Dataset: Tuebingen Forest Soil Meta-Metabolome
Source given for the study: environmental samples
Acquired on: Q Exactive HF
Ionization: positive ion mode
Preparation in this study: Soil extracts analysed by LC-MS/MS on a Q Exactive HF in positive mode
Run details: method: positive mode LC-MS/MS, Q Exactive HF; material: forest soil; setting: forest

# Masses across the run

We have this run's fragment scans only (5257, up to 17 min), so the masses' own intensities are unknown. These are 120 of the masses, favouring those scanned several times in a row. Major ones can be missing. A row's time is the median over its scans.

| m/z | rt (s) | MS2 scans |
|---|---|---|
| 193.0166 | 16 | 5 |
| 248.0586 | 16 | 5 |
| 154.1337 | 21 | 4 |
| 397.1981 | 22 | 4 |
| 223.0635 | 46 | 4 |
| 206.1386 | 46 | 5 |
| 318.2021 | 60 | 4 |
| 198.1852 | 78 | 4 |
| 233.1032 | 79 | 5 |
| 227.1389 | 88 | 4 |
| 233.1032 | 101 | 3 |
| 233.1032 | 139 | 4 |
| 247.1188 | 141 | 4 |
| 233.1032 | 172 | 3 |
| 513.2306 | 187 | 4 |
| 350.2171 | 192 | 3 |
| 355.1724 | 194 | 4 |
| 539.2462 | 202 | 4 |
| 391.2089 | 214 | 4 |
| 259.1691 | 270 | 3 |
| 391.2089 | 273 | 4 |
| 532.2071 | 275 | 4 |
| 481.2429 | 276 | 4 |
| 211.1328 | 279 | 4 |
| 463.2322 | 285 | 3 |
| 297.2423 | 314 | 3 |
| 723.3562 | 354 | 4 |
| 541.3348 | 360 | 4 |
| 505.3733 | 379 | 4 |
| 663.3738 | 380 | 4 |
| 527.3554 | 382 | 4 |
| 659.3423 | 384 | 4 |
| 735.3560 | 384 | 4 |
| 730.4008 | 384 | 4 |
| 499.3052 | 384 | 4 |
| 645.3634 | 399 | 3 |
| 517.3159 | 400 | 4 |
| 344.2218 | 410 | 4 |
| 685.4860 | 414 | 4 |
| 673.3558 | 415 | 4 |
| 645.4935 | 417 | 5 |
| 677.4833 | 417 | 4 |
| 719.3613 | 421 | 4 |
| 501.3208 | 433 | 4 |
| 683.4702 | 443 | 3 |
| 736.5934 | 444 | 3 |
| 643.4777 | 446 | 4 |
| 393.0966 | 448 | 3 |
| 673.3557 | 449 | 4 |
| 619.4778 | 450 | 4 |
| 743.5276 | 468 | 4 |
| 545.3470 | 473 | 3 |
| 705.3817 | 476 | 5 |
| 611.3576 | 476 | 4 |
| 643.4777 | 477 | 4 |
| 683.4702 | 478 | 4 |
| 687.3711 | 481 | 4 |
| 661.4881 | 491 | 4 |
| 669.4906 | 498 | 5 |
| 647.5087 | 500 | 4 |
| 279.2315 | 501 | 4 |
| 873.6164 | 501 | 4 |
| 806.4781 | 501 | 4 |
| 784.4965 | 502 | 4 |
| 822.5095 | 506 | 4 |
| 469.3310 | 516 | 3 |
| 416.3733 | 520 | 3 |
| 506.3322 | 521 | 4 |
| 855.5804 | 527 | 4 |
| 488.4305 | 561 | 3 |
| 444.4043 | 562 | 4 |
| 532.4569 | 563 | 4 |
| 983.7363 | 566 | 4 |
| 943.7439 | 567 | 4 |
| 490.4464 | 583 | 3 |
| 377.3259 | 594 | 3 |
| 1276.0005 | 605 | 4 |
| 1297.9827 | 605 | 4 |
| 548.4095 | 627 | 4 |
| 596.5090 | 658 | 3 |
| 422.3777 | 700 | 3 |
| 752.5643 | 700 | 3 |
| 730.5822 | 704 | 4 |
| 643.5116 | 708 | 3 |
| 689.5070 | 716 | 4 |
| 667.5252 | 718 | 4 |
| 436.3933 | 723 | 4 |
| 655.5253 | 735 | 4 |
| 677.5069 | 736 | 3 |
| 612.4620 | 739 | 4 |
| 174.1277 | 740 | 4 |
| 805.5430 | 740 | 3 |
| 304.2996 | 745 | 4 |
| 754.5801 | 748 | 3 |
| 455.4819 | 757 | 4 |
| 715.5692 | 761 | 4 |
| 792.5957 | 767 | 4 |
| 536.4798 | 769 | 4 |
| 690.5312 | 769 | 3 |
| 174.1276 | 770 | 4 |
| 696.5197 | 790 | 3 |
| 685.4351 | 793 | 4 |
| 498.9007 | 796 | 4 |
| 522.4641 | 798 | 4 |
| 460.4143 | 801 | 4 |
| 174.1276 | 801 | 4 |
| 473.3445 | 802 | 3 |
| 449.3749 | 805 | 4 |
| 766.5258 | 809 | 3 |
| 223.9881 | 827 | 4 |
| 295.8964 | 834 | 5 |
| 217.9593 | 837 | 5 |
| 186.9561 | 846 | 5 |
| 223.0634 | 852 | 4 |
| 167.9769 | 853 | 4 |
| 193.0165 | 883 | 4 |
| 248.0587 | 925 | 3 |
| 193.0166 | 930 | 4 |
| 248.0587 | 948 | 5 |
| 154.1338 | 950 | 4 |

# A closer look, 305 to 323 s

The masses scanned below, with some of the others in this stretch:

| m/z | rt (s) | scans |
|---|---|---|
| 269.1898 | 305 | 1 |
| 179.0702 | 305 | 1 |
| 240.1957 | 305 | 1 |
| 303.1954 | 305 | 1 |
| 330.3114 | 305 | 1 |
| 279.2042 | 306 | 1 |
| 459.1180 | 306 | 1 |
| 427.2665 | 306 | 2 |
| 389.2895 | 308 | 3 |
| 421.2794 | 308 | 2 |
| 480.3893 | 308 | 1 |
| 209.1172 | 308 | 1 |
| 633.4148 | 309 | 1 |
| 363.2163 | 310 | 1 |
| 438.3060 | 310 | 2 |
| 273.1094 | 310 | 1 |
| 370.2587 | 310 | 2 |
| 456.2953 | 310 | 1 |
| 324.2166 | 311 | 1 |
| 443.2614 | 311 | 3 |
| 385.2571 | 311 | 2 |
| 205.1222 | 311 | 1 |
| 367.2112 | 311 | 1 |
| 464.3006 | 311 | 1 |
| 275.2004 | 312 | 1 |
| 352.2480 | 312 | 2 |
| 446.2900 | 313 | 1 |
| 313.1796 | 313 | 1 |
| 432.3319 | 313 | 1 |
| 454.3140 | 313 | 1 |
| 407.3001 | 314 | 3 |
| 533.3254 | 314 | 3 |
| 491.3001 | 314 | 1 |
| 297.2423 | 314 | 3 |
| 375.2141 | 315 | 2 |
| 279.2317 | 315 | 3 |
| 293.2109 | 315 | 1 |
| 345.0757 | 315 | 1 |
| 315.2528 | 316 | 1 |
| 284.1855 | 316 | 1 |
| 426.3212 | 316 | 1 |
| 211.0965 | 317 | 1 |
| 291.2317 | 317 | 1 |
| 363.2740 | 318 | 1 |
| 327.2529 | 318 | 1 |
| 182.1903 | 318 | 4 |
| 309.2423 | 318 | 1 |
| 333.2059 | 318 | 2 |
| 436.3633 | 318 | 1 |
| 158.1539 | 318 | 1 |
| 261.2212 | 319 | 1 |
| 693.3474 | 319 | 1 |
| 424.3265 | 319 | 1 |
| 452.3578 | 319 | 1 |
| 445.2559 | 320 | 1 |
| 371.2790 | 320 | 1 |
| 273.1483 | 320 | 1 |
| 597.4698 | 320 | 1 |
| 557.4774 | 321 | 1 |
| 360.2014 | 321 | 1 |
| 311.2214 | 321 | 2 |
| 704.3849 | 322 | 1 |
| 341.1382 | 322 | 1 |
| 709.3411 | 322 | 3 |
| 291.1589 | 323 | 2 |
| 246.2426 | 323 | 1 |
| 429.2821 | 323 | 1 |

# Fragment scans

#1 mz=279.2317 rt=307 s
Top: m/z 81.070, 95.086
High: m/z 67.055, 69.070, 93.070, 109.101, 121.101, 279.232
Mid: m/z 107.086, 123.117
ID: Small ions: 109.101 C8H13+, 107.086 C8H11+, 95.086 C7H11+, 93.070 C7H9+, 81.070 C6H9+.

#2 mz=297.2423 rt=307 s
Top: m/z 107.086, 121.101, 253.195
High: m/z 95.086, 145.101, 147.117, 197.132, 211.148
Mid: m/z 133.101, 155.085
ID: The ion is C18H33O3+.
Peak formulas, by exact mass:
- m/z 95.086 C7H11+
- m/z 107.086 C8H11+

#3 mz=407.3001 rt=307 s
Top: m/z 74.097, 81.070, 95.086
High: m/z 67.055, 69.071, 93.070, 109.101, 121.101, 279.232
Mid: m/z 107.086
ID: Tentatively the lipid MG 18:0;O3 (C21H42O7, [M+H]+).
Peak formulas, by exact mass:
- m/z 67.055 C5H7+
- m/z 69.071 C5H9+
- m/z 81.070 C6H9+
- m/z 93.070 C7H9+
- m/z 95.086 C7H11+
- m/z 107.086 C8H11+
- m/z 109.101 C8H13+
- m/z 279.232 C18H31O2+

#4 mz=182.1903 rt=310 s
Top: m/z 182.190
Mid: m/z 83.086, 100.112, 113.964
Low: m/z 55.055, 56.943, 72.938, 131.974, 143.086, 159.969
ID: The ion is C12H24N+. Class: Organonitrogen compounds.
Peak formulas, by exact mass:
- m/z 55.055 C4H7+
- m/z 83.086 C6H11+
- m/z 100.112 C6H14N+
- m/z 182.190 C12H24N+ precursor

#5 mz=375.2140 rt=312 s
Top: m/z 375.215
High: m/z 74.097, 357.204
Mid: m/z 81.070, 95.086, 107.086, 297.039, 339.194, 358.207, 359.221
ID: C20H32NaO5+; most likely C20H32O5 as [M+Na]+. No structure assigned.
Peak formulas, by exact mass:
- m/z 81.070 C6H9+
- m/z 95.086 C7H11+
- m/z 107.086 C8H11+
- m/z 357.204 C20H30NaO4+
- m/z 375.215 C20H32NaO5+ precursor

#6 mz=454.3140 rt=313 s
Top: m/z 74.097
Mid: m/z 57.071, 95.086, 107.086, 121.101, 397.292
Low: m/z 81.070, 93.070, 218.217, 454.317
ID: The ion is C25H44NO6+.
Peak formulas, by exact mass:
- m/z 57.071 C4H9+
- m/z 81.070 C6H9+
- m/z 93.070 C7H9+
- m/z 95.086 C7H11+
- m/z 107.086 C8H11+
- m/z 454.317 C25H44NO6+ precursor

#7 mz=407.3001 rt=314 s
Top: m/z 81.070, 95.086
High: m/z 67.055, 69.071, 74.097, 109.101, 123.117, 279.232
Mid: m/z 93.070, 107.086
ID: Tentatively the lipid MG 18:0;O3 (C21H42O7, [M+H]+).
Peak formulas, by exact mass:
- m/z 67.055 C5H7+
- m/z 69.071 C5H9+
- m/z 81.070 C6H9+
- m/z 93.070 C7H9+
- m/z 95.086 C7H11+
- m/z 107.086 C8H11+
- m/z 109.101 C8H13+
- m/z 279.232 C18H31O2+

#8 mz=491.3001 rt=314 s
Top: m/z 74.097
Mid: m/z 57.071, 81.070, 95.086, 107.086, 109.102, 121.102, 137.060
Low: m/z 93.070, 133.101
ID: Small ions: 137.060 C8H9O2+, 109.102 C8H13+, 107.086 C8H11+, 95.086 C7H11+, 93.070 C7H9+, 81.070 C6H9+.

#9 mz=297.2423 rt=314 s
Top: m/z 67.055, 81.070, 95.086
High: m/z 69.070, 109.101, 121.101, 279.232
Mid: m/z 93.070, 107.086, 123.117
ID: Tentatively the lipid FA 18:1;O2 (C18H34O4, [M+H-H2O]+).
Peak formulas, by exact mass:
- m/z 67.055 C5H7+
- m/z 69.070 C5H9+
- m/z 81.070 C6H9+
- m/z 93.070 C7H9+
- m/z 95.086 C7H11+
- m/z 107.086 C8H11+
- m/z 109.101 C8H13+
- m/z 279.232 C18H31O2+

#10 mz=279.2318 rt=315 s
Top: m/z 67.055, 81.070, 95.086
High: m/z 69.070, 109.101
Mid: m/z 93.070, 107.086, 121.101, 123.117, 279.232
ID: Appears at about the same time as scan 9, and the two masses fit one molecule, C18H34O4, as [M+H-H2O]+ there and [M+H-2H2O]+ here. The ion is then C18H31O2+.
Peak formulas, by exact mass:
- m/z 67.055 C5H7+
- m/z 69.070 C5H9+
- m/z 81.070 C6H9+
- m/z 93.070 C7H9+
- m/z 95.086 C7H11+
- m/z 107.086 C8H11+
- m/z 109.101 C8H13+
- m/z 279.232 C18H31O2+ precursor

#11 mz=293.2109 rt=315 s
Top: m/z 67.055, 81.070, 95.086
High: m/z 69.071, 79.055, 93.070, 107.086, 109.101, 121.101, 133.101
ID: The ion is C18H29O3+. Class: Fatty Acyls.
Peak formulas, by exact mass:
- m/z 67.055 C5H7+
- m/z 69.071 C5H9+
- m/z 79.055 C6H7+
- m/z 81.070 C6H9+
- m/z 93.070 C7H9+
- m/z 95.086 C7H11+
- m/z 107.086 C8H11+
- m/z 109.101 C8H13+

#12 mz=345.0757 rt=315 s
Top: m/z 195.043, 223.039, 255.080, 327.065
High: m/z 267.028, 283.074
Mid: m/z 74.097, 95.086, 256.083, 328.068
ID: Neutral losses: H2O to 327.065, C6H6 to 267.028. Small ions: 95.086 C7H11+.

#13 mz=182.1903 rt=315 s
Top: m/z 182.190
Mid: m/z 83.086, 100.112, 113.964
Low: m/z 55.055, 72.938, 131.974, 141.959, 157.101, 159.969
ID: The ion is C12H24N+.
Peak formulas, by exact mass:
- m/z 55.055 C4H7+
- m/z 83.086 C6H11+
- m/z 100.112 C6H14N+
- m/z 182.190 C12H24N+ precursor

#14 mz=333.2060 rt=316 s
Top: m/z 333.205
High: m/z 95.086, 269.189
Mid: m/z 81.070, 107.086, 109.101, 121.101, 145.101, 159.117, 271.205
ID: The ion is C20H29O4+.
Peak formulas, by exact mass:
- m/z 81.070 C6H9+
- m/z 95.086 C7H11+
- m/z 107.086 C8H11+
- m/z 109.101 C8H13+
- m/z 271.205 C19H27O+
- m/z 333.205 C20H29O4+ precursor

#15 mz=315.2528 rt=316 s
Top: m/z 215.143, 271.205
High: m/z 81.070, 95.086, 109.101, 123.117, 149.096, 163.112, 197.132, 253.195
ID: Comes out with scan 9, and the two masses fit one molecule, C18H34O4, as [M+H-H2O]+ there and [M+H]+ here. So this ion is probably C18H35O4+.
Peak formulas, by exact mass:
- m/z 81.070 C6H9+
- m/z 95.086 C7H11+
- m/z 109.101 C8H13+
- m/z 149.096 C10H13O+
- m/z 163.112 C11H15O+

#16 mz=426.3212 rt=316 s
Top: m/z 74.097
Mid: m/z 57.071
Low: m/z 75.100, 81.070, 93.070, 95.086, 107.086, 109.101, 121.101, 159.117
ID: The ion is C24H44NO5+.
Peak formulas, by exact mass:
- m/z 57.071 C4H9+
- m/z 95.086 C7H11+
- m/z 107.086 C8H11+

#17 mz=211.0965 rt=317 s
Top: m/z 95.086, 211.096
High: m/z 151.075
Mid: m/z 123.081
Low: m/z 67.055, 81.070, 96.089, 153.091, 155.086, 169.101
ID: C11H15O4+; most likely C11H14O4 as [M+H]+. No structure assigned.
Possible structures for C11H14O4 [M+H]+ (probability):
- COC(=O)C12CCC(C(=O)C1=O)C2(C)C, p=4%
- CC12C(=O)OC(=O)C1(C)C1CCCC2O1, p=3%
- 3,4-dimethoxybenzyl acetate, COc1ccc(COC(C)=O)cc1OC, p=3%
- none of these, p=90%
Peak formulas, by exact mass:
- m/z 67.055 C5H7+
- m/z 81.070 C6H9+
- m/z 95.086 C7H11+
- m/z 123.081 C8H11O+
- m/z 151.075 C9H11O2+
- m/z 153.091 C9H13O2+
- m/z 211.096 C11H15O4+ precursor

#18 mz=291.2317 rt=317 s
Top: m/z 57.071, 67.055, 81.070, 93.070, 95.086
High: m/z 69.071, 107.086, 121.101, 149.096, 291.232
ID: The ion is C19H31O2+. Class: Fatty Acyls.
Peak formulas, by exact mass:
- m/z 57.071 C4H9+
- m/z 67.055 C5H7+
- m/z 69.071 C5H9+
- m/z 81.070 C6H9+
- m/z 93.070 C7H9+
- m/z 95.086 C7H11+
- m/z 107.086 C8H11+
- m/z 149.096 C10H13O+
- m/z 291.232 C19H31O2+ precursor

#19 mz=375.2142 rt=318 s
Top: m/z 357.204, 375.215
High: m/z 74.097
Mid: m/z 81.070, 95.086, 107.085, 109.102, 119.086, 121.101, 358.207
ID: C20H32NaO5+; most likely C20H32O5 as [M+Na]+. No structure assigned.
Possible structures for C20H32O5 [M+Na]+ (probability):
- PGI2, CCCCCC(O)C=CC1C(O)CC2OC(=CCCCC(=O)O)CC21, p=16%
- CC(C)C1CC2C3(C)CC4(O)OC(C5C(C)C(O)CC53O)C2(O)C14C, p=4%
- CC(C)C1C(O)C2C3(C)CC4(O)OC(C5C(C)CCC53O)C2(O)C14C, p=3%
- none of these, p=77%
Peak formulas, by exact mass:
- m/z 81.070 C6H9+
- m/z 95.086 C7H11+
- m/z 107.085 C8H11+
- m/z 109.102 C8H13+
- m/z 119.086 C9H11+
- m/z 357.204 C20H30NaO4+
- m/z 375.215 C20H32NaO5+ precursor

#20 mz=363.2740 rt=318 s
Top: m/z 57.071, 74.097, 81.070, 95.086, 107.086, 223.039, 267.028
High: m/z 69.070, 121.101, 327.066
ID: Small ions: 107.086 C8H11+, 95.086 C7H11+, 81.070 C6H9+.

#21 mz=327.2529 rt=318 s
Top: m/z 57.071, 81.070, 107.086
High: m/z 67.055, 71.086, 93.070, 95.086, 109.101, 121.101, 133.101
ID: C19H35O4+; most likely C19H34O4 as [M+H]+. No structure assigned.
Peak formulas, by exact mass:
- m/z 57.071 C4H9+
- m/z 67.055 C5H7+
- m/z 71.086 C5H11+
- m/z 81.070 C6H9+
- m/z 93.070 C7H9+
- m/z 95.086 C7H11+
- m/z 107.086 C8H11+
- m/z 109.101 C8H13+

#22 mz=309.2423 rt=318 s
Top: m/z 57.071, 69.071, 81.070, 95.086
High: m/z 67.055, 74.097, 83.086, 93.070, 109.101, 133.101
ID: Appears at about the same time as scan 21, and the two masses fit one molecule, C19H34O4, as [M+H]+ there and [M+H-H2O]+ here. So this ion is probably C19H33O3+.
Peak formulas, by exact mass:
- m/z 57.071 C4H9+
- m/z 67.055 C5H7+
- m/z 69.071 C5H9+
- m/z 81.070 C6H9+
- m/z 83.086 C6H11+
- m/z 93.070 C7H9+
- m/z 95.086 C7H11+
- m/z 109.101 C8H13+

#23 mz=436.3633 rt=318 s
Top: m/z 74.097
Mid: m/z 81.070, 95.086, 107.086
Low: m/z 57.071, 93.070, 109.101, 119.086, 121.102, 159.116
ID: Small ions: 119.086 C9H11+, 109.101 C8H13+, 107.086 C8H11+, 95.086 C7H11+, 93.070 C7H9+, 81.070 C6H9+.

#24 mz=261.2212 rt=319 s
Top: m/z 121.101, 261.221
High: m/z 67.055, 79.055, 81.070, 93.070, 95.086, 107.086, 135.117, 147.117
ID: The ion is C18H29O+.
Peak formulas, by exact mass:
- m/z 67.055 C5H7+
- m/z 79.055 C6H7+
- m/z 81.070 C6H9+
- m/z 93.070 C7H9+
- m/z 95.086 C7H11+
- m/z 107.086 C8H11+
- m/z 261.221 C18H29O+ precursor

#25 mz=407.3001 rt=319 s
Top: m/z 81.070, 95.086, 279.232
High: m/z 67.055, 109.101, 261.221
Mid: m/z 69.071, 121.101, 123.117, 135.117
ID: Tentatively the lipid MG 18:0;O3 (C21H42O7, [M+H]+).
Peak formulas, by exact mass:
- m/z 67.055 C5H7+
- m/z 69.071 C5H9+
- m/z 81.070 C6H9+
- m/z 95.086 C7H11+
- m/z 109.101 C8H13+
- m/z 261.221 C18H29O+
- m/z 279.232 C18H31O2+

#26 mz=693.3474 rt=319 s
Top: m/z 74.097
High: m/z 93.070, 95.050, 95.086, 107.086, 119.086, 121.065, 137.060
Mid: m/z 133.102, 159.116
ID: Small ions: 137.060 C8H9O2+, 121.065 C8H9O+, 119.086 C9H11+, 107.086 C8H11+, 95.086 C7H11+, 93.070 C7H9+.

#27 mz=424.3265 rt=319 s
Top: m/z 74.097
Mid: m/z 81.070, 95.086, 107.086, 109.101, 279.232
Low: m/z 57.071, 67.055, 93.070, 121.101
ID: The ion is C21H46NO7+. This ion alone may not settle the call.
Peak formulas, by exact mass:
- m/z 57.071 C4H9+
- m/z 67.055 C5H7+
- m/z 81.070 C6H9+
- m/z 93.070 C7H9+
- m/z 95.086 C7H11+
- m/z 107.086 C8H11+
- m/z 109.101 C8H13+
- m/z 279.232 C18H31O2+

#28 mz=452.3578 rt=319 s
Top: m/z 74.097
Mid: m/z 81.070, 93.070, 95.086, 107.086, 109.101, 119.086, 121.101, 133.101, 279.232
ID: Formula candidates: C23H50NO7+ 0.50. Under C23H50NO7+: peaks explained: 119.086 C9H11+, 109.101 C8H13+, 107.086 C8H11+, 95.086 C7H11+, 93.070 C7H9+, 81.070 C6H9+.

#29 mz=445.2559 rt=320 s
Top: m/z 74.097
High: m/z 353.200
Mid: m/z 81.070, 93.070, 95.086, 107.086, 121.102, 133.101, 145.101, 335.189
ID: Small ions: 107.086 C8H11+, 95.086 C7H11+, 93.070 C7H9+, 81.070 C6H9+.

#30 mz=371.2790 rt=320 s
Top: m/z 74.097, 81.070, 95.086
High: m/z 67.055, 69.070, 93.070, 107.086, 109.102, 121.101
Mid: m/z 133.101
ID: The ion is C21H39O5+.
Peak formulas, by exact mass:
- m/z 67.055 C5H7+
- m/z 69.070 C5H9+
- m/z 81.070 C6H9+
- m/z 93.070 C7H9+
- m/z 95.086 C7H11+
- m/z 107.086 C8H11+
- m/z 109.102 C8H13+

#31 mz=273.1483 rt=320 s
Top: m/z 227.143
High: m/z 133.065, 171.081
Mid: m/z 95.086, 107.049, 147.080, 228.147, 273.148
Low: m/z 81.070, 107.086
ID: The ion is C17H21O3+.
Peak formulas, by exact mass:
- m/z 81.070 C6H9+
- m/z 95.086 C7H11+
- m/z 107.049 C7H7O+
- m/z 107.086 C8H11+
- m/z 133.065 C9H9O+
- m/z 147.080 C10H11O+
- m/z 171.081 C12H11O+
- m/z 227.143 C16H19O+
- m/z 273.148 C17H21O3+ precursor

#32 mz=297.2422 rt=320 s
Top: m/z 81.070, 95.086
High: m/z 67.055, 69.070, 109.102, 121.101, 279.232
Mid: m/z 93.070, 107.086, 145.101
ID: Tentatively the lipid FA 18:1;O2 (C18H34O4, [M+H-H2O]+).
Peak formulas, by exact mass:
- m/z 67.055 C5H7+
- m/z 69.070 C5H9+
- m/z 81.070 C6H9+
- m/z 93.070 C7H9+
- m/z 95.086 C7H11+
- m/z 107.086 C8H11+
- m/z 109.102 C8H13+
- m/z 279.232 C18H31O2+

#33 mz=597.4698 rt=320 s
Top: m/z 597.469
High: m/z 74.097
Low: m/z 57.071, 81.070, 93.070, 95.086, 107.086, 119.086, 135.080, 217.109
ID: Small ions: 135.080 C9H11O+, 119.086 C9H11+, 107.086 C8H11+, 95.086 C7H11+, 93.070 C7H9+, 81.070 C6H9+, 74.097 C4H12N+.

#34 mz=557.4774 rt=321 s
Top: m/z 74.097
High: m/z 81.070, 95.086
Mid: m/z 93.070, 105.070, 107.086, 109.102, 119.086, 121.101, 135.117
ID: Small ions: 119.086 C9H11+, 109.102 C8H13+, 107.086 C8H11+, 105.070 C8H9+, 95.086 C7H11+, 93.070 C7H9+.

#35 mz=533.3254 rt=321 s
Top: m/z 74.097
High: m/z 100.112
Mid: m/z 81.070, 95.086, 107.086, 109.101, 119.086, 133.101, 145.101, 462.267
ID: Best ion formula, uncertain: C26H49N2O7S+.
Peak formulas, by exact mass:
- m/z 74.097 C4H12N+
- m/z 81.070 C6H9+
- m/z 95.086 C7H11+
- m/z 100.112 C6H14N+
- m/z 107.086 C8H11+
- m/z 109.101 C8H13+
- m/z 119.086 C9H11+
- m/z 462.267 C26H40NO4S+

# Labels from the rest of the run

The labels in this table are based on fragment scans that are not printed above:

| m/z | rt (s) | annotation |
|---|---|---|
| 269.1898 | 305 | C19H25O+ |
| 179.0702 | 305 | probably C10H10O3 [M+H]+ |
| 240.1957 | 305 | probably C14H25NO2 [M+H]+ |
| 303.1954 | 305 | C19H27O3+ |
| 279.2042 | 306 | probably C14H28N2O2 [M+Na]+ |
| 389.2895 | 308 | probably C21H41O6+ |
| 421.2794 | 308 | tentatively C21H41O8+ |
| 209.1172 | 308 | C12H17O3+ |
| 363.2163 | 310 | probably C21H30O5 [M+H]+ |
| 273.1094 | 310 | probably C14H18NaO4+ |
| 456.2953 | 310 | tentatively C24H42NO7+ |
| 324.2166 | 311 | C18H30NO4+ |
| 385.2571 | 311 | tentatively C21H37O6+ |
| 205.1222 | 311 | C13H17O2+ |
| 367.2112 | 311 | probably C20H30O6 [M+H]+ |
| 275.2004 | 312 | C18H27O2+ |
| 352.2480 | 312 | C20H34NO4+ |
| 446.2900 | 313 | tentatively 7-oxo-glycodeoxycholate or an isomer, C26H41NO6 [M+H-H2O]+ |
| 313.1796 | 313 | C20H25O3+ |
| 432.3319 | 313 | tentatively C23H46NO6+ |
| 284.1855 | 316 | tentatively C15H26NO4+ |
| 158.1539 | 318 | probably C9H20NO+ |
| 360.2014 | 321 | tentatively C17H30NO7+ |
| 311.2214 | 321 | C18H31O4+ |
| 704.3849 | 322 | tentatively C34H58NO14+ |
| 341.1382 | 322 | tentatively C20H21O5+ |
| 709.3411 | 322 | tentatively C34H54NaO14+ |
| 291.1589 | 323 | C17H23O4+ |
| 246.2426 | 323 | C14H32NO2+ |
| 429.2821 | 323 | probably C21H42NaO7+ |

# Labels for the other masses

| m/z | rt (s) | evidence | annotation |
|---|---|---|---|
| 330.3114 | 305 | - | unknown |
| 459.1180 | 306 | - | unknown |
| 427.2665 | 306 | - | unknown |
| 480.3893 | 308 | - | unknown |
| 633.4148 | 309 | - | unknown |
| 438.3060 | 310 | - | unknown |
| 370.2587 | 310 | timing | probably [M+NH4]+ of the molecule that gives 375.2141 (C20H32O5) |
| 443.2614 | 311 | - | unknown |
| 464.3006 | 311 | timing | probably [M+H]+ of the molecule that gives 446.2900 (tentatively 7-oxo-glycodeoxycholate or an isomer) |
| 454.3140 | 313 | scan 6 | C25H44NO6+ |
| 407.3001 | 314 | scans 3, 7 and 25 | tentatively MG 18:0;O3, C21H42O7 [M+H]+ |
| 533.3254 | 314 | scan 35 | tentatively C26H49N2O7S+ |
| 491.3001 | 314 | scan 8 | unknown |
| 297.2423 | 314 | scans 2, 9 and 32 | tentatively FA 18:1;O2, C18H34O4 [M+H-H2O]+ |
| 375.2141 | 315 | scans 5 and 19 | probably C20H32O5 [M+Na]+ |
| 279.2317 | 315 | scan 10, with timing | probably [M+H-2H2O]+ of the molecule that gives 297.2423 (tentatively FA 18:1;O2) |
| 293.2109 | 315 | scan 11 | C18H29O3+ |
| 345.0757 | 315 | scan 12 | unknown |
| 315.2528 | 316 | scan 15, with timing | probably [M+H]+ of the molecule that gives 297.2423 (tentatively FA 18:1;O2) |
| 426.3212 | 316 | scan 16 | C24H44NO5+ |
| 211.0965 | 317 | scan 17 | probably C11H14O4 [M+H]+ |
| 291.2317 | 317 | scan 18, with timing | probably [M+H-2H2O]+ of the molecule that gives 327.2529 (C19H34O4) |
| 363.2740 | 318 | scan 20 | unknown |
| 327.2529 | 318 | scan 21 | probably C19H34O4 [M+H]+ |
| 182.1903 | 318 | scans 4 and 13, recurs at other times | C12H24N+ (perhaps background, or a peak's tail) |
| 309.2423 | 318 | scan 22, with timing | probably [M+H-H2O]+ of the molecule that gives 327.2529 (C19H34O4) |
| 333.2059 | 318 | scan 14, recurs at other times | C20H29O4+ (perhaps background, or a peak's tail) |
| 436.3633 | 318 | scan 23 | unknown |
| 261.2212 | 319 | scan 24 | C18H29O+ |
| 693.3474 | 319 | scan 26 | unknown |
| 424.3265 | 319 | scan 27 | probably C21H46NO7+ |
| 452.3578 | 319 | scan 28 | unknown |
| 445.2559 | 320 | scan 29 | unknown |
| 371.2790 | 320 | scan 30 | C21H39O5+ |
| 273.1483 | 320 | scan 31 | C17H21O3+ |
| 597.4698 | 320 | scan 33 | unknown |
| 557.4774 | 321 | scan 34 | unknown |

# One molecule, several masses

- At 313 s, 2 masses probably come from one molecule, tentatively 7-oxo-glycodeoxycholate or an isomer (C26H41NO6): 446.2900 [M+H-H2O]+ and 464.3006 [M+H]+.
- At 314 s, 3 masses probably come from one molecule, tentatively FA 18:1;O2 (C18H34O4): 297.2423 [M+H-H2O]+, 315.2528 [M+H]+ and 279.2317 [M+H-2H2O]+.
- At 315 s, 2 masses probably come from one molecule, C20H32O5: 375.2141 [M+Na]+ and 370.2587 [M+NH4]+.
- At 318 s, 3 masses probably come from one molecule, C19H34O4: 327.2529 [M+H]+, 309.2423 [M+H-H2O]+ and 291.2317 [M+H-2H2O]+.